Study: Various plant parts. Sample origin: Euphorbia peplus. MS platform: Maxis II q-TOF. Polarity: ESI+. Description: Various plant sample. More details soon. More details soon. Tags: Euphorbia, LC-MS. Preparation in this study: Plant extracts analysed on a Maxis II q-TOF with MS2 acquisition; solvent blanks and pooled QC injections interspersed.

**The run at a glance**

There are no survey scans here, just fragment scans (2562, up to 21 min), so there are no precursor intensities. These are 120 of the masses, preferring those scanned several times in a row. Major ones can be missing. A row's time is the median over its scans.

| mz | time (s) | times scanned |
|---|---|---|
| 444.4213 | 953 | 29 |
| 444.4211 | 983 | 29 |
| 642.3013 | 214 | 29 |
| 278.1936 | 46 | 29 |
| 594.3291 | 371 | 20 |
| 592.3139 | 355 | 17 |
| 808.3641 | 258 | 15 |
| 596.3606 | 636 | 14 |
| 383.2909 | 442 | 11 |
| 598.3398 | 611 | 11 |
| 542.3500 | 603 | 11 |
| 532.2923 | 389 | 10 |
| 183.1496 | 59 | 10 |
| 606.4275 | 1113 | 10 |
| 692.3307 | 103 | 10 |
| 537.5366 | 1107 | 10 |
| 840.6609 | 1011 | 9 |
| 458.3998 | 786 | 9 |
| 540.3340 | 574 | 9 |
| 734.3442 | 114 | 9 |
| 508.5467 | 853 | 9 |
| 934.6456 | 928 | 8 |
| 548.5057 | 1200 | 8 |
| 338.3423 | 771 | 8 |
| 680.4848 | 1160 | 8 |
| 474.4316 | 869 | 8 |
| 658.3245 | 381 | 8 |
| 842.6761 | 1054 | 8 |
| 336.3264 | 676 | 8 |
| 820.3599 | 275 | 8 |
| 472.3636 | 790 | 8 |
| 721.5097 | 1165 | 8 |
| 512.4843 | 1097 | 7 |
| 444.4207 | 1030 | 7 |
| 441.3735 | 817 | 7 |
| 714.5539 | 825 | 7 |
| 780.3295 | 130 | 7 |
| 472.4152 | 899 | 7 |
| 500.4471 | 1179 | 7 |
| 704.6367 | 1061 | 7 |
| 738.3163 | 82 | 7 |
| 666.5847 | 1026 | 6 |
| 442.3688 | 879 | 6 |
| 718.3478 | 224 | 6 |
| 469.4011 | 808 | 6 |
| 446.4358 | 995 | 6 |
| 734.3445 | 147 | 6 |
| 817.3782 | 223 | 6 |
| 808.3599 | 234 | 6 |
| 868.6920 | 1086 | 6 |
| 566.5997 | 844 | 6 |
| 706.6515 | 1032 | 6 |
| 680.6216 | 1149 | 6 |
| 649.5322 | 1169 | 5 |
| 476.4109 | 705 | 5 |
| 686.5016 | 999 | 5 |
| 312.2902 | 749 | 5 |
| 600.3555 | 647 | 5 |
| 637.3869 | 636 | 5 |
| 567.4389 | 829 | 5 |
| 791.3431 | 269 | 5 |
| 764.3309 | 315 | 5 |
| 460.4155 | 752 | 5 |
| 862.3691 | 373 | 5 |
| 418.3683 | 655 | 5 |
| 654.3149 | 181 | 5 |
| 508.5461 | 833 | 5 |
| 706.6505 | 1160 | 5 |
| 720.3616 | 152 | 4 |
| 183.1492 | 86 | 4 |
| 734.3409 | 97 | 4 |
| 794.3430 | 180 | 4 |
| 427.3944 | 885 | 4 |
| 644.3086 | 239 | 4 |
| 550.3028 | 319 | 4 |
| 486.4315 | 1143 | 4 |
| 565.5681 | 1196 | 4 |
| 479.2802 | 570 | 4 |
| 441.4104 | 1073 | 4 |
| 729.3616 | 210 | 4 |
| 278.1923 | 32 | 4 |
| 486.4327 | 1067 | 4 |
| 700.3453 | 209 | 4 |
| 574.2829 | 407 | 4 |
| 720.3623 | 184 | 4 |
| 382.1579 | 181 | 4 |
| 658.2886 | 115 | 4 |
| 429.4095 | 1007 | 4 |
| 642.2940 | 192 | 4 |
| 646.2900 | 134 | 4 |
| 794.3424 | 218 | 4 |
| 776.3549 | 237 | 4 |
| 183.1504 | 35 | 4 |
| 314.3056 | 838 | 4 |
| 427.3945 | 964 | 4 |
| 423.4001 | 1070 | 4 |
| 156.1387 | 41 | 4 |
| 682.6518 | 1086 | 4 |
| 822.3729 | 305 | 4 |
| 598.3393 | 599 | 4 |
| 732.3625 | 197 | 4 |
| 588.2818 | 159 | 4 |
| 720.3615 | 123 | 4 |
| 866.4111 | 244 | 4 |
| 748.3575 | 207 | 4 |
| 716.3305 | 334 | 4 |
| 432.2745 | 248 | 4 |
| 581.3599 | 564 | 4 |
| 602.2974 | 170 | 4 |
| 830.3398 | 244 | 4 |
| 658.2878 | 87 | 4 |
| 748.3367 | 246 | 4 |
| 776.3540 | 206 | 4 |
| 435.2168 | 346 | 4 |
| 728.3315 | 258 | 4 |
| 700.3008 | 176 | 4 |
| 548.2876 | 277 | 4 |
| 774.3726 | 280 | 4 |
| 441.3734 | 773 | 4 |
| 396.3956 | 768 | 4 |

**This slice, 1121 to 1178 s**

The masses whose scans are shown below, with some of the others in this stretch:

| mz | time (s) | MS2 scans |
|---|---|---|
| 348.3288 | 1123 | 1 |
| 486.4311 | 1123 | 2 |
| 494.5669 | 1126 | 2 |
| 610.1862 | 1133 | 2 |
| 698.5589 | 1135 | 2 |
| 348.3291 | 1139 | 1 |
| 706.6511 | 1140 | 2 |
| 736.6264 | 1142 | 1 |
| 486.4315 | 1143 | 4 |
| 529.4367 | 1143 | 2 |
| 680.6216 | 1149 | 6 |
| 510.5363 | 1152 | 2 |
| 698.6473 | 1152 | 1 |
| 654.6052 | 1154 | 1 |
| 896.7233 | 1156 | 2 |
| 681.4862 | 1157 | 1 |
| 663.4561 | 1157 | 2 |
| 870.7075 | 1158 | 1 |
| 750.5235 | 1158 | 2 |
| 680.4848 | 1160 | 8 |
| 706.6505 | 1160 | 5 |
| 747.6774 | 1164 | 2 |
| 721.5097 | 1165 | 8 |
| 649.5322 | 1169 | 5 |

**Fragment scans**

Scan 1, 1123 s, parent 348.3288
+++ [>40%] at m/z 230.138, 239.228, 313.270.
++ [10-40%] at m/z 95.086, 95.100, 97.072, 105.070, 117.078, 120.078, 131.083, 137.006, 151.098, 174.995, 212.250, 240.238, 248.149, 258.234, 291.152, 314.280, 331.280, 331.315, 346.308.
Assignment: Low-mass fragments fit 95.086 C7H11+.

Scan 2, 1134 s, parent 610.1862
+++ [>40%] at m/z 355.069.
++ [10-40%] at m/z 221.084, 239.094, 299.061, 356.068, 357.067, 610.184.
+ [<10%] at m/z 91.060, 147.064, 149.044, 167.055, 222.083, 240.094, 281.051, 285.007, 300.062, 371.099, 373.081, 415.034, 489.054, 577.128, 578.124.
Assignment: Reads as siloxane background ion. (p = 0.95)

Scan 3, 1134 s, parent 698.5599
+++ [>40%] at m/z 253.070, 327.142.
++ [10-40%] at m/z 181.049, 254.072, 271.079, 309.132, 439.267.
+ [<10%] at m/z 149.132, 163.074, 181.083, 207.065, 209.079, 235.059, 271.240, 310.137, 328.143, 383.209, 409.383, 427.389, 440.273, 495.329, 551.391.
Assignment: Ion C40H76NO8+, likely [M+NH4]+ of C40H72O8; structure open. (p = 0.84).
Assigned peaks:
  m/z 163.074 C10H11O2+
  m/z 181.049 C9H9O4+
  m/z 207.065 C11H11O4+
  m/z 209.079 C11H13O4+
  m/z 235.059 C12H11O5+
  m/z 253.070 C12H13O6+
  m/z 271.079 C12H15O7+
  m/z 271.240 C20H31+
  m/z 309.132 C16H21O6+
  m/z 327.142 C16H23O7+

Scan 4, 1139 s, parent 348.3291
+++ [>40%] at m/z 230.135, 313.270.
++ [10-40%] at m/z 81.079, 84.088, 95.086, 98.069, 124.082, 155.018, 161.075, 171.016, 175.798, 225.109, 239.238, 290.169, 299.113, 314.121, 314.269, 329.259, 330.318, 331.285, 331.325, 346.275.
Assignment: Precursor loses H2O to 330.318. Low-mass fragments fit 95.086 C7H11+.

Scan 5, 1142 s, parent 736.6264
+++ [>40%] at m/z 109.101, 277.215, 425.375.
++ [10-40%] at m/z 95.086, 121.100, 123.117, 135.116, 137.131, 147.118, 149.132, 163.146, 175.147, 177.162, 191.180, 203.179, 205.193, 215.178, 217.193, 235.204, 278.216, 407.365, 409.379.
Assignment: Candidate ion formulas, none certain: C48H82NO4+ 0.11.

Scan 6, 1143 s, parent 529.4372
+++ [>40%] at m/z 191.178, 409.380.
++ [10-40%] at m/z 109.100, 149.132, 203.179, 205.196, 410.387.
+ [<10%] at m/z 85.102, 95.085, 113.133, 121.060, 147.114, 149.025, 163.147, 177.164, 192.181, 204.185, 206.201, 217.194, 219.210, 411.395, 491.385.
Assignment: Candidate ion formulas, none certain: C33H57N2O3+ 0.31.

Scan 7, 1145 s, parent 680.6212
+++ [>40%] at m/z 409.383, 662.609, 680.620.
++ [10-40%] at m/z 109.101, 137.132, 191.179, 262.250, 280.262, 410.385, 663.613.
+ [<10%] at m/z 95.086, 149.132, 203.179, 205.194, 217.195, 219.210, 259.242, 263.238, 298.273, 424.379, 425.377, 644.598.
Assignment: Precursor loses H2O to 662.609. Low-mass fragments fit 95.086 C7H11+.

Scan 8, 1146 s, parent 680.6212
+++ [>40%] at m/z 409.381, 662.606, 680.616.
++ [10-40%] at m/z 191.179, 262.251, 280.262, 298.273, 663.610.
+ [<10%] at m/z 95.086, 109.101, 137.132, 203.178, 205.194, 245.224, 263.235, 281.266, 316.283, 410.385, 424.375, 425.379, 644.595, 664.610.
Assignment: Precursor loses H2O to 662.606, 2 H2O to 644.595. Low-mass fragments fit 95.086 C7H11+. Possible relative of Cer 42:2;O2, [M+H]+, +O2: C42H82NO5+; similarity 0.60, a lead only.

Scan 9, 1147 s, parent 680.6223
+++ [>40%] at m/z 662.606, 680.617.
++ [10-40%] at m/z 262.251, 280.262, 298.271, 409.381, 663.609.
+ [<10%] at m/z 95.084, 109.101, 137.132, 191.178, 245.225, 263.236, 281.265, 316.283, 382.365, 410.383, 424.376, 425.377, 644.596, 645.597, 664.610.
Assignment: Precursor loses H2O to 662.606, 2 H2O to 644.596. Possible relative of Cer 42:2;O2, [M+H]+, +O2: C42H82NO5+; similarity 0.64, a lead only.

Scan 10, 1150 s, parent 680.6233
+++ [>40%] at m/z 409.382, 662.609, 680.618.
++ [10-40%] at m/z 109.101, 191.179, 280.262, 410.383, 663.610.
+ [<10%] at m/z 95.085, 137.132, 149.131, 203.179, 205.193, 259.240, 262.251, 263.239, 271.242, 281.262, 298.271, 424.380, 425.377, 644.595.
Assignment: Best ion formula, uncertain: C42H82NO5+. This scan alone may not settle the call.

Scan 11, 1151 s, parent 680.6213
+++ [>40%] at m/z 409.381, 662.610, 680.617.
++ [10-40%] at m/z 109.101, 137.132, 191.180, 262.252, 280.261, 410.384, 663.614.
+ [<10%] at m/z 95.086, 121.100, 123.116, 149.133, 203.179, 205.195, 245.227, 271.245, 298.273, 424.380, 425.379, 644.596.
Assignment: Best ion formula, uncertain: C42H82NO5+. This scan alone may not settle the call. (p = 0.70).
Assigned peaks:
  m/z 95.086 C7H11+
  m/z 109.101 C8H13+
  m/z 121.100 C9H13+
  m/z 123.116 C9H15+
  m/z 137.132 C10H17+
  m/z 149.133 C11H17+
  m/z 191.180 C14H23+
  m/z 203.179 C15H23+
  m/z 205.195 C15H25+
  m/z 245.227 C18H29+
  m/z 262.252 C18H32N+
  m/z 280.261 C18H34NO+
  m/z 298.273 C18H36NO2+
  m/z 424.380 C26H50NO3+
  m/z 644.596 C42H78NO3+ (loss of 2 H2O)
  m/z 662.610 C42H80NO4+ (loss of H2O)
  m/z 680.617 precursor

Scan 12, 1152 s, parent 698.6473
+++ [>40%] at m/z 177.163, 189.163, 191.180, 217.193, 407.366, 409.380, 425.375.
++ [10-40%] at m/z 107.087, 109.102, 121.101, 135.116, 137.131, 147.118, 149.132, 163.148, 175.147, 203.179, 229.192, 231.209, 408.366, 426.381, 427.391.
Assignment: Ion C46H84NO3+, likely [M+NH4]+ of C46H80O3; structure open. (p = 0.86). Likely class: Prenol lipids.
Possible structures for C46H80O3 [M+NH4]+ (probability):
  C=C(C)C1CCC2(C)CCC3(C)C(CCC4C5(C)C(OC(=O)CCCCCCCCCCCCCCC)CC(O)C(C)(C)C5CCC43C)C12 8%
  C=C(C)C1CCC2(C)C(OC(=O)CCCCCCCCCCCCCCC)CC3(C)C(CCC4C5(C)CCC(O)C(C)(C)C5CCC43C)C12 4%
  something else 88%
Assigned peaks:
  m/z 107.087 C8H11+
  m/z 109.102 C8H13+
  m/z 121.101 C9H13+
  m/z 135.116 C10H15+
  m/z 137.131 C10H17+
  m/z 147.118 C11H15+
  m/z 149.132 C11H17+
  m/z 163.148 C12H19+
  m/z 175.147 C13H19+
  m/z 177.163 C13H21+
  m/z 189.163 C14H21+
  m/z 191.180 C14H23+
  m/z 203.179 C15H23+
  m/z 217.193 C16H25+
  m/z 229.192 C17H25+
  m/z 231.209 C17H27+
  m/z 409.380 C30H49+
  m/z 425.375 C30H49O+
  m/z 427.391 C30H51O+

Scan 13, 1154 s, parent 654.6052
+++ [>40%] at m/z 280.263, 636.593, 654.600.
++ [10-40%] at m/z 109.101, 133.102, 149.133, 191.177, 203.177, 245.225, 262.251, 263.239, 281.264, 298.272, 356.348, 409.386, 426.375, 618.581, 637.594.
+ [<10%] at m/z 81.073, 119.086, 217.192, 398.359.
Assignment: Ion C40H80NO5+, likely [M+H]+ of C40H79NO5; structure open. (p = 0.93). Likely class: Sphingolipids.
Assigned peaks:
  m/z 109.101 C8H13+
  m/z 119.086 C9H11+
  m/z 133.102 C10H13+
  m/z 149.133 C11H17+
  m/z 191.177 C14H23+
  m/z 203.177 C15H23+
  m/z 217.192 C16H25+
  m/z 245.225 C18H29+
  m/z 262.251 C18H32N+
  m/z 263.239 C18H31O+
  m/z 280.263 C18H34NO+
  m/z 298.272 C18H36NO2+
  m/z 356.348 C22H46NO2+
  m/z 398.359 C24H48NO3+
  m/z 618.581 C40H76NO3+ (loss of 2 H2O)
  m/z 636.593 C40H78NO4+ (loss of H2O)
  m/z 654.600 precursor

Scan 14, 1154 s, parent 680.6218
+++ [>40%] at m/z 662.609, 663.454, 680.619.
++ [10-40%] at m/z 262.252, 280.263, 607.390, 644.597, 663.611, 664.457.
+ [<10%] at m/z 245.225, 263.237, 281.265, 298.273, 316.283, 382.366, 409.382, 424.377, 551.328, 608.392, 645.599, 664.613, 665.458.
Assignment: Best ion formula, uncertain: C42H82NO5+. This scan alone may not settle the call. (p = 0.82).
Assigned peaks:
  m/z 245.225 C18H29+
  m/z 262.252 C18H32N+
  m/z 263.237 C18H31O+
  m/z 280.263 C18H34NO+
  m/z 298.273 C18H36NO2+
  m/z 316.283 C18H38NO3+
  m/z 382.366 C24H48NO2+
  m/z 424.377 C26H50NO3+
  m/z 644.597 C42H78NO3+ (loss of 2 H2O)
  m/z 662.609 C42H80NO4+ (loss of H2O)
  m/z 680.619 precursor

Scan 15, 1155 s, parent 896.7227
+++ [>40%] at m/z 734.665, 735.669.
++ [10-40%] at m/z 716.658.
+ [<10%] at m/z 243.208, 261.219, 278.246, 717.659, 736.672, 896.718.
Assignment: Precursor loses C6H10O5 to 734.665, C6H12O6 to 716.658.

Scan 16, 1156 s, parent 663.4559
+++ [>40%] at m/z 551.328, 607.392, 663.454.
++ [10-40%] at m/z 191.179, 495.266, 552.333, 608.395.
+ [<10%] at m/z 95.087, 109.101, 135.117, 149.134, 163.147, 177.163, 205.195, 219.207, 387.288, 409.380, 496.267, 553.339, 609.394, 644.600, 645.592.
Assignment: Tentative: Tris(2,4-di-tert-butylphenyl)phosphate (C42H63O4P, [M+H]+), CC(C)(C)c1ccc(OP(=O)(Oc2ccc(C(C)(C)C)cc2C(C)(C)C)Oc2ccc(C(C)(C)C)cc2C(C)(C)C)c(C(C)(C)C)c1, or a close isomer. (Organic acids and derivatives > Organic phosphoric acids and derivatives).
Assigned peaks:
  m/z 495.266 C30H40O4P+
  m/z 551.328 C34H48O4P+
  m/z 607.392 C38H56O4P+ (loss of C4H8)
  m/z 663.454 precursor

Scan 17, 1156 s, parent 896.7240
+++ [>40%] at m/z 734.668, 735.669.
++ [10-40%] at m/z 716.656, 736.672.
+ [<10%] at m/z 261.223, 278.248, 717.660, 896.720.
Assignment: Precursor loses C6H10O5 to 734.668, C6H12O6 to 716.656.

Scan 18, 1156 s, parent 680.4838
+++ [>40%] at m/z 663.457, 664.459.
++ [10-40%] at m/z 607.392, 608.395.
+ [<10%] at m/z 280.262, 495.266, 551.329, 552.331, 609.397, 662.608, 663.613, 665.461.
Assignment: Comes out with scan 16, and the two masses fit one molecule, C42H63O4P, as [M+H]+ there and [M+NH4]+ here. [M+NH4]+ of C42H63O4P; best candidate, uncertain: Tris(2,4-di-tert-butylphenyl)phosphate, CC(C)(C)c1ccc(OP(=O)(Oc2ccc(C(C)(C)C)cc2C(C)(C)C)Oc2ccc(C(C)(C)C)cc2C(C)(C)C)c(C(C)(C)C)c1. (p = 0.66).
Possible structures for C42H63O4P [M+NH4]+ (probability):
  Tris(2,4-di-tert-butylphenyl)phosphate, CC(C)(C)c1ccc(OP(=O)(Oc2ccc(C(C)(C)C)cc2C(C)(C)C)Oc2ccc(C(C)(C)C)cc2C(C)(C)C)c(C(C)(C)C)c1 66%
  something else 34%
Assigned peaks:
  m/z 551.329 C34H48O4P+
  m/z 607.392 C38H56O4P+ (loss of C4H11N)
  m/z 663.457 C42H64O4P+ (loss of NH3)

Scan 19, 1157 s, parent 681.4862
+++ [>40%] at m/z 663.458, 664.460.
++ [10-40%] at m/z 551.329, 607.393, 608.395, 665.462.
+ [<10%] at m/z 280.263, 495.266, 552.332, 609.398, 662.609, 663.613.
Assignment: Precursor loses NH3 to 664.460. Candidate ion formulas, none certain: C47H61N4+ 0.09.

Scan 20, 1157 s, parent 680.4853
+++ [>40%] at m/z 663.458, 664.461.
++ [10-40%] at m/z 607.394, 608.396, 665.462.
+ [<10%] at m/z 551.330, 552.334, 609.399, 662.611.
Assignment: Appears at about the same time as scan 16, and together they fit one molecule, C42H63O4P, as [M+H]+ there and [M+NH4]+ here. [M+NH4]+ of C42H63O4P; best candidate, uncertain: Tris(2,4-di-tert-butylphenyl)phosphate, CC(C)(C)c1ccc(OP(=O)(Oc2ccc(C(C)(C)C)cc2C(C)(C)C)Oc2ccc(C(C)(C)C)cc2C(C)(C)C)c(C(C)(C)C)c1. (p = 0.67).
Possible structures for C42H63O4P [M+NH4]+ (probability):
  Tris(2,4-di-tert-butylphenyl)phosphate, CC(C)(C)c1ccc(OP(=O)(Oc2ccc(C(C)(C)C)cc2C(C)(C)C)Oc2ccc(C(C)(C)C)cc2C(C)(C)C)c(C(C)(C)C)c1 67%
  something else 33%
Assigned peaks:
  m/z 551.330 C34H48O4P+
  m/z 607.394 C38H56O4P+ (loss of C4H11N)
  m/z 663.458 C42H64O4P+ (loss of NH3)

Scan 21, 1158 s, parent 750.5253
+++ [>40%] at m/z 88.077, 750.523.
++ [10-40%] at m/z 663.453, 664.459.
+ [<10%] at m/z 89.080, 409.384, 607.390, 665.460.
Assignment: Low-mass fragments fit 88.077 C4H10NO+. Candidate ion formulas, none certain: C39H77NO10P+ 0.20.

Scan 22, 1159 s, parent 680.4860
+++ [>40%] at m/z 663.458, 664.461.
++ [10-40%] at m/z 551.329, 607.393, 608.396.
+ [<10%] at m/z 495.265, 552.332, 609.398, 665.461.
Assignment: Appears at about the same time as scan 16, and the two masses fit one molecule, C42H63O4P, as [M+H]+ there and [M+NH4]+ here. [M+NH4]+ of C42H63O4P; best candidate, uncertain: Tris(2,4-di-tert-butylphenyl)phosphate, CC(C)(C)c1ccc(OP(=O)(Oc2ccc(C(C)(C)C)cc2C(C)(C)C)Oc2ccc(C(C)(C)C)cc2C(C)(C)C)c(C(C)(C)C)c1. (p = 0.67).
Possible structures for C42H63O4P [M+NH4]+ (probability):
  Tris(2,4-di-tert-butylphenyl)phosphate, CC(C)(C)c1ccc(OP(=O)(Oc2ccc(C(C)(C)C)cc2C(C)(C)C)Oc2ccc(C(C)(C)C)cc2C(C)(C)C)c(C(C)(C)C)c1 67%
  something else 33%
Assigned peaks:
  m/z 495.265 C30H40O4P+
  m/z 551.329 C34H48O4P+
  m/z 607.393 C38H56O4P+ (loss of C4H11N)
  m/z 663.458 C42H64O4P+ (loss of NH3)

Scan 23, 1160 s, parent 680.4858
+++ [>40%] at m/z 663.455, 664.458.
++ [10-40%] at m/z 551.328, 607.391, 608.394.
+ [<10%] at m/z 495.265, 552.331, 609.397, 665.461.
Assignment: Comes out with scan 16, and the two masses fit one molecule, C42H63O4P, as [M+H]+ there and [M+NH4]+ here. [M+NH4]+ of C42H63O4P; best candidate, uncertain: Tris(2,4-di-tert-butylphenyl)phosphate, CC(C)(C)c1ccc(OP(=O)(Oc2ccc(C(C)(C)C)cc2C(C)(C)C)Oc2ccc(C(C)(C)C)cc2C(C)(C)C)c(C(C)(C)C)c1. (p = 0.67).
Possible structures for C42H63O4P [M+NH4]+ (probability):
  Tris(2,4-di-tert-butylphenyl)phosphate, CC(C)(C)c1ccc(OP(=O)(Oc2ccc(C(C)(C)C)cc2C(C)(C)C)Oc2ccc(C(C)(C)C)cc2C(C)(C)C)c(C(C)(C)C)c1 67%
  something else 33%
Assigned peaks:
  m/z 495.265 C30H40O4P+
  m/z 551.328 C34H48O4P+
  m/z 607.391 C38H56O4P+ (loss of C4H11N)
  m/z 663.455 C42H64O4P+ (loss of NH3)

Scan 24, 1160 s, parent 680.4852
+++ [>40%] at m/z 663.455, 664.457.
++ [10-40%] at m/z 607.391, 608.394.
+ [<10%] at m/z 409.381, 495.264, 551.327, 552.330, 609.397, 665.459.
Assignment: Appears at about the same time as scan 16, and the two masses fit one molecule, C42H63O4P, as [M+H]+ there and [M+NH4]+ here. [M+NH4]+ of C42H63O4P; best candidate, uncertain: Tris(2,4-di-tert-butylphenyl)phosphate, CC(C)(C)c1ccc(OP(=O)(Oc2ccc(C(C)(C)C)cc2C(C)(C)C)Oc2ccc(C(C)(C)C)cc2C(C)(C)C)c(C(C)(C)C)c1. (p = 0.67).
Possible structures for C42H63O4P [M+NH4]+ (probability):
  Tris(2,4-di-tert-butylphenyl)phosphate, CC(C)(C)c1ccc(OP(=O)(Oc2ccc(C(C)(C)C)cc2C(C)(C)C)Oc2ccc(C(C)(C)C)cc2C(C)(C)C)c(C(C)(C)C)c1 67%
  something else 33%
Assigned peaks:
  m/z 551.327 C34H48O4P+
  m/z 607.391 C38H56O4P+ (loss of C4H11N)
  m/z 663.455 C42H64O4P+ (loss of NH3)

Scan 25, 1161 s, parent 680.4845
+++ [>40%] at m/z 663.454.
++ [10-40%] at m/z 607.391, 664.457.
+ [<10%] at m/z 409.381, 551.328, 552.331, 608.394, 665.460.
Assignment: Comes out with scan 16, and the two masses fit one molecule, C42H63O4P, as [M+H]+ there and [M+NH4]+ here. [M+NH4]+ of C42H63O4P; best candidate, uncertain: Tris(2,4-di-tert-butylphenyl)phosphate, CC(C)(C)c1ccc(OP(=O)(Oc2ccc(C(C)(C)C)cc2C(C)(C)C)Oc2ccc(C(C)(C)C)cc2C(C)(C)C)c(C(C)(C)C)c1. (p = 0.67).
Possible structures for C42H63O4P [M+NH4]+ (probability):
  Tris(2,4-di-tert-butylphenyl)phosphate, CC(C)(C)c1ccc(OP(=O)(Oc2ccc(C(C)(C)C)cc2C(C)(C)C)Oc2ccc(C(C)(C)C)cc2C(C)(C)C)c(C(C)(C)C)c1 67%
  something else 33%
Assigned peaks:
  m/z 409.381 C30H49+
  m/z 551.328 C34H48O4P+
  m/z 607.391 C38H56O4P+ (loss of C4H11N)
  m/z 663.454 C42H64O4P+ (loss of NH3)

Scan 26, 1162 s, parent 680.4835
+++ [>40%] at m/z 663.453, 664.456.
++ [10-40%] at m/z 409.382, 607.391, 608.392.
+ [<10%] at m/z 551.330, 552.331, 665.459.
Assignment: Elutes with scan 16, and the two masses fit one molecule, C42H63O4P, as [M+H]+ there and [M+NH4]+ here. [M+NH4]+ of C42H63O4P; best candidate, uncertain: Tris(2,4-di-tert-butylphenyl)phosphate, CC(C)(C)c1ccc(OP(=O)(Oc2ccc(C(C)(C)C)cc2C(C)(C)C)Oc2ccc(C(C)(C)C)cc2C(C)(C)C)c(C(C)(C)C)c1. (p = 0.67).
Possible structures for C42H63O4P [M+NH4]+ (probability):
  Tris(2,4-di-tert-butylphenyl)phosphate, CC(C)(C)c1ccc(OP(=O)(Oc2ccc(C(C)(C)C)cc2C(C)(C)C)Oc2ccc(C(C)(C)C)cc2C(C)(C)C)c(C(C)(C)C)c1 67%
  something else 33%
Assigned peaks:
  m/z 409.382 C30H49+
  m/z 551.330 C34H48O4P+
  m/z 607.391 C38H56O4P+ (loss of C4H11N)
  m/z 663.453 C42H64O4P+ (loss of NH3)

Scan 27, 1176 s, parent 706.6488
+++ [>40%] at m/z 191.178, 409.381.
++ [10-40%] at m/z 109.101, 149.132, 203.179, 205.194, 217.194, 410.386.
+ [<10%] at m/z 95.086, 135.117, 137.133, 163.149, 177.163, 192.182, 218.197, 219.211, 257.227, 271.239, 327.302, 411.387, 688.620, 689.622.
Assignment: Ion C48H84NO2+, likely [M+NH4]+ of C48H80O2; structure open. (p = 0.96). Likely class: Prenol lipids.
Possible structures for C48H80O2 [M+NH4]+ (probability):
  CCCCCC=CCC=CCCCCCCCC(=O)OC1CCC2(C)C3=C(CCC2C1(C)C)C1(C)CCC(C(C)CCC=C(C)C)C1(C)CC3 36%
  C=C(C)C1CCC2(C)CCC3(C)C(CCC4C5(C)CCC(OC(=O)CC=CCCCCCCCC=CCCCCC)C(C)(C)C5CCC43C)C12 10%
  something else 54%
Assigned peaks:
  m/z 95.086 C7H11+
  m/z 109.101 C8H13+
  m/z 135.117 C10H15+
  m/z 137.133 C10H17+
  m/z 149.132 C11H17+
  m/z 163.149 C12H19+
  m/z 177.163 C13H21+
  m/z 191.178 C14H23+
  m/z 203.179 C15H23+
  m/z 205.194 C15H25+
  m/z 217.194 C16H25+
  m/z 219.211 C16H27+
  m/z 257.227 C19H29+
  m/z 271.239 C20H31+
  m/z 327.302 C24H39+
  m/z 409.381 C30H49+
  m/z 689.622 C48H81O2+ (loss of NH3)

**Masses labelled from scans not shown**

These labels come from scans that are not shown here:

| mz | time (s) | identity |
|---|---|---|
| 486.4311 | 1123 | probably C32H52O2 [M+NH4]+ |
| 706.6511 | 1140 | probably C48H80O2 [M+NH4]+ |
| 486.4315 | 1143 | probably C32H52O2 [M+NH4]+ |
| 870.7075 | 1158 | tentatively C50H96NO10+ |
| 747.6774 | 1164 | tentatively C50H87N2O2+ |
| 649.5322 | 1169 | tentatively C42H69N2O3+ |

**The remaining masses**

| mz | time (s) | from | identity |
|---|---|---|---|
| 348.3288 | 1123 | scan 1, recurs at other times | unknown (perhaps background, or a peak's tail) |
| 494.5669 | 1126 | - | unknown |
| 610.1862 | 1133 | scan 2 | probably a siloxane background ion |
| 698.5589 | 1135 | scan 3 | probably C40H72O8 [M+NH4]+ |
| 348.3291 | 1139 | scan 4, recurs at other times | unknown (perhaps background, or a peak's tail) |
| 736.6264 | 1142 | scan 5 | unknown |
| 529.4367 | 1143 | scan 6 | unknown |
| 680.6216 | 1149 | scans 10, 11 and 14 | tentatively C42H82NO5+ |
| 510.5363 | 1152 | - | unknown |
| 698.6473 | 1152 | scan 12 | probably C46H80O3 [M+NH4]+ |
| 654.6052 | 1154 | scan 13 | probably C40H79NO5 [M+H]+ |
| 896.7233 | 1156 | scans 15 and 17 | unknown |
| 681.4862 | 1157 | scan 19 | unknown |
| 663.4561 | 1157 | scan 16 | tentatively Tris(2,4-di-tert-butylphenyl)phosphate or an isomer, C42H63O4P [M+H]+, usually a lab contaminant |
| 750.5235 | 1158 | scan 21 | unknown |
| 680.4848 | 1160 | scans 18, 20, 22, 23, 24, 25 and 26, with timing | probably [M+NH4]+ of the molecule that gives 663.4561 (tentatively Tris(2,4-di-tert-butylphenyl)phosphate or an isomer), usually a lab contaminant |
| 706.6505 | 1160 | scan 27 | probably C48H80O2 [M+NH4]+ |
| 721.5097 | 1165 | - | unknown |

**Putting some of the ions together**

- At 1157 s, 2 masses probably come from one molecule, tentatively Tris(2,4-di-tert-butylphenyl)phosphate or an isomer (C42H63O4P), usually a lab contaminant: 663.4561 [M+H]+ and 680.4848 [M+NH4]+.